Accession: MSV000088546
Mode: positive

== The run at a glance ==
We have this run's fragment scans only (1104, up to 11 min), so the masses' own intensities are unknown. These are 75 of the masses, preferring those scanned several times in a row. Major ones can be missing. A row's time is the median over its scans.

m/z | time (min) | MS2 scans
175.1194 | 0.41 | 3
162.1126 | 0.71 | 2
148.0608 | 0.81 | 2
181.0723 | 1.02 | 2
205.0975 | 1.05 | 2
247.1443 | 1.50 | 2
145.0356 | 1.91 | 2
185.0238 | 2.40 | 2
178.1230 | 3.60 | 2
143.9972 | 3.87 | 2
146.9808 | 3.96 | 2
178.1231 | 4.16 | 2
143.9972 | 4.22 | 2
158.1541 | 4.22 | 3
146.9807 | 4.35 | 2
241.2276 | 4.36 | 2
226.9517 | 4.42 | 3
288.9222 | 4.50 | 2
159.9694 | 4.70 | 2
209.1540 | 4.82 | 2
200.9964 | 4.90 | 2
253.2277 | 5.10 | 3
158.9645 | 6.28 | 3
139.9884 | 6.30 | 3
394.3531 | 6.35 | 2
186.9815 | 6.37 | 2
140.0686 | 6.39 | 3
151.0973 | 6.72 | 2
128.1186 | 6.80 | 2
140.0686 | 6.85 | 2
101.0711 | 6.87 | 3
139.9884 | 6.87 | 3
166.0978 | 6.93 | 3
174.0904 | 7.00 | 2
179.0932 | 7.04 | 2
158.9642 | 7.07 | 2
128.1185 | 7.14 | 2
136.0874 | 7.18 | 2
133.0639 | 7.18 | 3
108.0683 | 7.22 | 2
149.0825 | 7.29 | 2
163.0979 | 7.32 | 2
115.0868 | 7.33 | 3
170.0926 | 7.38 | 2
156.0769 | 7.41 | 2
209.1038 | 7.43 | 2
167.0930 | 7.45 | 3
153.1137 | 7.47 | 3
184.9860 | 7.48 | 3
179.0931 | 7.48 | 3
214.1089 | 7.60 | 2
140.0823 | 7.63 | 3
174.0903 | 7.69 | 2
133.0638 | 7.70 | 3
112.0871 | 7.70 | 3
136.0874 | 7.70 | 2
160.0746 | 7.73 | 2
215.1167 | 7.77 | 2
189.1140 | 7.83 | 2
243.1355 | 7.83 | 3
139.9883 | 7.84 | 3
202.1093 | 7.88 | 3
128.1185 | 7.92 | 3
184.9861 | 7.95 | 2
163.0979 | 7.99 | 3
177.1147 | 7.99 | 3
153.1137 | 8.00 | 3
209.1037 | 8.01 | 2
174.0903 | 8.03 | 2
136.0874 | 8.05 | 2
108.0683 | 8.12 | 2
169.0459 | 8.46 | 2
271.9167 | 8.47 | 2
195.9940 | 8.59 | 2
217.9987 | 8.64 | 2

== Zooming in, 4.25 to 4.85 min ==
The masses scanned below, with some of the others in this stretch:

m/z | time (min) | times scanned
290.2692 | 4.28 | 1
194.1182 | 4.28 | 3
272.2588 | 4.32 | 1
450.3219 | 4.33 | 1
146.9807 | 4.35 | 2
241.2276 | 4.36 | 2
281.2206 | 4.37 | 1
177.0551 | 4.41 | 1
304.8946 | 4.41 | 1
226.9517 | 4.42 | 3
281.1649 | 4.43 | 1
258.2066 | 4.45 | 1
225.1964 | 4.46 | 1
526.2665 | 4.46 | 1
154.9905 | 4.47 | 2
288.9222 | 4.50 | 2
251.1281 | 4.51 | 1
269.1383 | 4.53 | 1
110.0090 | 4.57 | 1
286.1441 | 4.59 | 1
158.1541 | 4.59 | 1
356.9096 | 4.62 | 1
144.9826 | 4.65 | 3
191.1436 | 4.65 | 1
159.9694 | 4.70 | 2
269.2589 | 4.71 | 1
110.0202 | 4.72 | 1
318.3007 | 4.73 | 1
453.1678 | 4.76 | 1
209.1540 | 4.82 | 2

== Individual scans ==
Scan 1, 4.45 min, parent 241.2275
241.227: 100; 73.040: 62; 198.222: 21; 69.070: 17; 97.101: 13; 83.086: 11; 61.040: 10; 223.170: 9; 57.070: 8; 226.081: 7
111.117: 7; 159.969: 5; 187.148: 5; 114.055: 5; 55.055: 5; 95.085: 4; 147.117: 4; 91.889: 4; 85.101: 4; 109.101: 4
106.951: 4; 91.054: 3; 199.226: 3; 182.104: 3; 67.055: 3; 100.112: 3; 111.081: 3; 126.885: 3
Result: Ion C14H29N2O+, likely [M+H]+ of C14H28N2O; structure open.
Peaks:
m/z 241.227 C14H29N2O+ precursor
m/z 198.222 C13H28N+ (loss of HNCO)
m/z 111.117 C8H15+
m/z 111.081 C7H11O+
m/z 109.101 C8H13+
m/z 100.112 C6H14N+
m/z 97.101 C7H13+
m/z 95.085 C7H11+
m/z 91.054 C7H7+
m/z 85.101 C6H13+
m/z 83.086 C6H11+
m/z 73.040 C2H5N2O+
m/z 69.070 C5H9+
m/z 67.055 C5H7+
m/z 57.070 C4H9+
m/z 55.055 C4H7+

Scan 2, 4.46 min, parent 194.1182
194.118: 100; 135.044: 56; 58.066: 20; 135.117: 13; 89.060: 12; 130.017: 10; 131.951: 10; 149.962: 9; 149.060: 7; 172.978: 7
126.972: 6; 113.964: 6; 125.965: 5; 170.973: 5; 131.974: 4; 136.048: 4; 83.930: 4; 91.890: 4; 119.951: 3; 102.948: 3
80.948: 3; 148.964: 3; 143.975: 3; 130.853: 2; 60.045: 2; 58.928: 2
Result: Ion formula probably C11H16NO2+.
Structure candidates for C11H16NO2 [M]+, most likely first:
(3-carboxyphenyl)methyl-trimethylazanium, C[N+](C)(C)Cc1cccc(C(=O)O)c1 0.47
(4-carboxyphenyl)methyl-trimethylazanium, C[N+](C)(C)Cc1ccc(C(=O)O)cc1 0.05
not listed 0.48
Peaks:
m/z 194.118 C11H16NO2+ precursor
m/z 149.060 C9H9O2+ (loss of C2H7N)
m/z 135.117 C10H15+ (loss of CHNO2)
m/z 135.044 C8H7O2+ (loss of C3H9N)
m/z 58.066 C3H8N+

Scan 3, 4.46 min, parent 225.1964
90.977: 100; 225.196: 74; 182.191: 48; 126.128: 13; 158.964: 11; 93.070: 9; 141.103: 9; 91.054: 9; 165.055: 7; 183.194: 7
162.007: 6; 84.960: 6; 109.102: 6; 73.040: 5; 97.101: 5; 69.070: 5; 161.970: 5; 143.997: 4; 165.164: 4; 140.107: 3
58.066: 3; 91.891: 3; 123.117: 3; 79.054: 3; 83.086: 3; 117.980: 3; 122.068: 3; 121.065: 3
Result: Ion formula probably C13H25N2O+. The call may need more than this one scan.

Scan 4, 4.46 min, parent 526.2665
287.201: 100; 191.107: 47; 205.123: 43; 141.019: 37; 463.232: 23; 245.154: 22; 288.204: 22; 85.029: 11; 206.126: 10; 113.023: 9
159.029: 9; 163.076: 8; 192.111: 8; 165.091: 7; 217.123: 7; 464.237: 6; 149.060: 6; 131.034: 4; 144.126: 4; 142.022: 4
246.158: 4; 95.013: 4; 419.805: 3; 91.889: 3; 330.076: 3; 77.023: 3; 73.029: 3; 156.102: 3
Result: Ion C26H40NO10+, likely [M+NH4]+ of C26H36O10; structure open. Likely class: Prenol lipids.
Peaks:
m/z 463.232 C25H35O8+ (loss of CH5NO2)
m/z 287.201 C19H27O2+
m/z 245.154 C16H21O2+
m/z 217.123 C14H17O2+
m/z 205.123 C13H17O2+
m/z 191.107 C12H15O2+
m/z 165.091 C10H13O2+
m/z 163.076 C10H11O2+
m/z 159.029 C6H7O5+
m/z 149.060 C9H9O2+
m/z 141.019 C6H5O4+
m/z 131.034 C5H7O4+
m/z 113.023 C5H5O3+
m/z 85.029 C4H5O2+

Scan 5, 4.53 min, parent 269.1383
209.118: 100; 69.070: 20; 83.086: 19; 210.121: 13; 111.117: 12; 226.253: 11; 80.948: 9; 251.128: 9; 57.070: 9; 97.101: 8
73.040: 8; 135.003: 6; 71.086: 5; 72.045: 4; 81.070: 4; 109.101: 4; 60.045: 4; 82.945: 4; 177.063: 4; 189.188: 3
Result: Ion formula probably C14H21O5+.
Structure candidates for C14H20O5 [M+H]+, most likely first:
CCCCCc1oc(CCC(=O)O)c(C(=O)O)c1C 0.29
not listed 0.71
Peaks:
m/z 251.128 C14H19O4+ (loss of H2O)
m/z 209.118 C12H17O3+ (loss of C2H4O2)
m/z 111.117 C8H15+
m/z 109.101 C8H13+
m/z 97.101 C7H13+
m/z 83.086 C6H11+
m/z 81.070 C6H9+
m/z 71.086 C5H11+
m/z 69.070 C5H9+
m/z 57.070 C4H9+

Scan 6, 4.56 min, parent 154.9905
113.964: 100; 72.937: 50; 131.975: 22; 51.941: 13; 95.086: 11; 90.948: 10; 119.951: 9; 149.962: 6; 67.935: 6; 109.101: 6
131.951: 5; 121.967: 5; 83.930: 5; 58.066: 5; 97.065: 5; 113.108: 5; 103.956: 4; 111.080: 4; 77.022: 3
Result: Likely inorganic or metal-containing ion.

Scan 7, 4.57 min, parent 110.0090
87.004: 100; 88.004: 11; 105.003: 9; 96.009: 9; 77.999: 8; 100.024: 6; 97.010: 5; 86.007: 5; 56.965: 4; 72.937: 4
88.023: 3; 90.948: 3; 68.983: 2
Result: Probably not a sample metabolite as such: magnesium adduct ion, MgC3H4NO2+.

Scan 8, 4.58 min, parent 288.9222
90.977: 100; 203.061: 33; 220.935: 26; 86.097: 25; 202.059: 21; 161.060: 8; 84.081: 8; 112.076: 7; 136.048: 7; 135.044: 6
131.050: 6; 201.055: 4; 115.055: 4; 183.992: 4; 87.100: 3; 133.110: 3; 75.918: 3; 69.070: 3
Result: Likely inorganic or metal-containing ion. A better scan would help confirm this.

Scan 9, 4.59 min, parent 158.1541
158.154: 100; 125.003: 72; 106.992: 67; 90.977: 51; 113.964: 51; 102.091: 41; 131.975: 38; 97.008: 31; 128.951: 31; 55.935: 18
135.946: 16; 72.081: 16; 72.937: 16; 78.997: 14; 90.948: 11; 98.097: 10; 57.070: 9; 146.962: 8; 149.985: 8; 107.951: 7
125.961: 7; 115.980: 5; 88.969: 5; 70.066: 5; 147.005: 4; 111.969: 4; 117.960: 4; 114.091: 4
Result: Ion formula probably C9H20NO+. Some main peaks are unassigned, so the spectrum may be mixed.

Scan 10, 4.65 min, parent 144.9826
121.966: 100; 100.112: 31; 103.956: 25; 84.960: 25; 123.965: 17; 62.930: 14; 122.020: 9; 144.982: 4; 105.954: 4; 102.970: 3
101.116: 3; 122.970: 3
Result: Likely inorganic or metal-containing ion.

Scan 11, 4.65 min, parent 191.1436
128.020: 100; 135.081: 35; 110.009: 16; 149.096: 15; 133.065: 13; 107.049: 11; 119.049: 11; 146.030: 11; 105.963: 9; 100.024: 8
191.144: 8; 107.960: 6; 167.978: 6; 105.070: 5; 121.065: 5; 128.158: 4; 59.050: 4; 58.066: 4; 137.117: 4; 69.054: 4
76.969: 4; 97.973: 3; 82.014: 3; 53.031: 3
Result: Composition C13H19O+; not identified further. A better scan would help confirm this. Some main peaks are unassigned, so the spectrum may be mixed.

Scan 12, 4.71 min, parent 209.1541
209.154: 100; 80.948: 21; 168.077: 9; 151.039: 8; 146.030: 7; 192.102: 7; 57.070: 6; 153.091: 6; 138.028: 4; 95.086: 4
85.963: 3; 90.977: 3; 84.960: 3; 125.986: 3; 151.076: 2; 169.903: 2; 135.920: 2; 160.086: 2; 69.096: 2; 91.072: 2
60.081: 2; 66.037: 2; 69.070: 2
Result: Composition C13H21O2+; not identified further. A better scan would help confirm this.

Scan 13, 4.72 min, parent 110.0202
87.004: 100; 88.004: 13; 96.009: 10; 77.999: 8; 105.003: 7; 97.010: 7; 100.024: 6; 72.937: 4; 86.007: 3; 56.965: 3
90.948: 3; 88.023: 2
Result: Likely inorganic or metal-containing ion. A better scan would help confirm this.

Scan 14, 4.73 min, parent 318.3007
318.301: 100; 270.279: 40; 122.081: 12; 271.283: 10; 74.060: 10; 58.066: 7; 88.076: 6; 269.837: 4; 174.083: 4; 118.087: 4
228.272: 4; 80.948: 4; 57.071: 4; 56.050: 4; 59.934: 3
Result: Tentatively N,N-bis(2-hydroxyethyl)tetradecan-1-amine oxide, CCCCCCCCCCCCCC[N+]([O-])(CCO)CCO or a related isomer (C18H39NO3, [M+H]+). Likely class: Organonitrogen compounds.
Peaks:
m/z 318.301 C18H40NO3+ precursor
m/z 270.279 C17H36NO+ (loss of CH4O2)
m/z 122.081 C4H12NO3+
m/z 118.087 C5H12NO2+
m/z 88.076 C4H10NO+
m/z 74.060 C3H8NO+
m/z 58.066 C3H8N+
m/z 57.071 C4H9+
m/z 56.050 C3H6N+

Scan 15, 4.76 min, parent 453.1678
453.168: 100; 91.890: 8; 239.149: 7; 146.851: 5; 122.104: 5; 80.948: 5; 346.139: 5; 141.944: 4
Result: Ion formula probably C24H30KO6+.

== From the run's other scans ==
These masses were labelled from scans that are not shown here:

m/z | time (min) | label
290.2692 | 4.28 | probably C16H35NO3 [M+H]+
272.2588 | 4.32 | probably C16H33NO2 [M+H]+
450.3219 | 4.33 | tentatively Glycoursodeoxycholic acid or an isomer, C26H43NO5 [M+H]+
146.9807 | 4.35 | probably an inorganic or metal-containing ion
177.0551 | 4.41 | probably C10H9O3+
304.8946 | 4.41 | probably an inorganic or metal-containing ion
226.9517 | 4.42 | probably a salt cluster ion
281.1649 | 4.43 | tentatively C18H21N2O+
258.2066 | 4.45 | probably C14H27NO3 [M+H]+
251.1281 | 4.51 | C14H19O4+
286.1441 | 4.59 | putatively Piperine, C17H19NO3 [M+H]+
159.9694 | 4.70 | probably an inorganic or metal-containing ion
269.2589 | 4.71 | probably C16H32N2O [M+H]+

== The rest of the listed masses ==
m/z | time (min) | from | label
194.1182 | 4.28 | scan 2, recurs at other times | tentatively C11H16NO2+ (perhaps background, or a peak's tail)
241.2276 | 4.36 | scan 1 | probably C14H28N2O [M+H]+
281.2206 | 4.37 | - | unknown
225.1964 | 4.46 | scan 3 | tentatively C13H25N2O+
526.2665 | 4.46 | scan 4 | probably C26H36O10 [M+NH4]+
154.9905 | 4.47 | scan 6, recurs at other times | probably an inorganic or metal-containing ion (perhaps background, or a peak's tail)
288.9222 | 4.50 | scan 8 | probably an inorganic or metal-containing ion
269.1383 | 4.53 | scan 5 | tentatively C14H21O5+
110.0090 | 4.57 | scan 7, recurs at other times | probably a magnesium adduct ion (perhaps background, or a peak's tail)
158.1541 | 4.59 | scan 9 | tentatively C9H20NO+ (the spectrum may be mixed)
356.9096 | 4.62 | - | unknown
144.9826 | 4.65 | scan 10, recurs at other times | probably an inorganic or metal-containing ion (perhaps background, or a peak's tail)
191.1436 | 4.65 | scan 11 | probably C13H19O+ (the spectrum may be mixed)
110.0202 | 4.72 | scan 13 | probably an inorganic or metal-containing ion
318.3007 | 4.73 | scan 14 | tentatively N,N-bis(2-hydroxyethyl)tetradecan-1-amine oxide or an isomer, C18H39NO3 [M+H]+, usually a lab contaminant
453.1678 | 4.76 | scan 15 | tentatively C24H30KO6+
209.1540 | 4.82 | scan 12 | probably C13H21O2+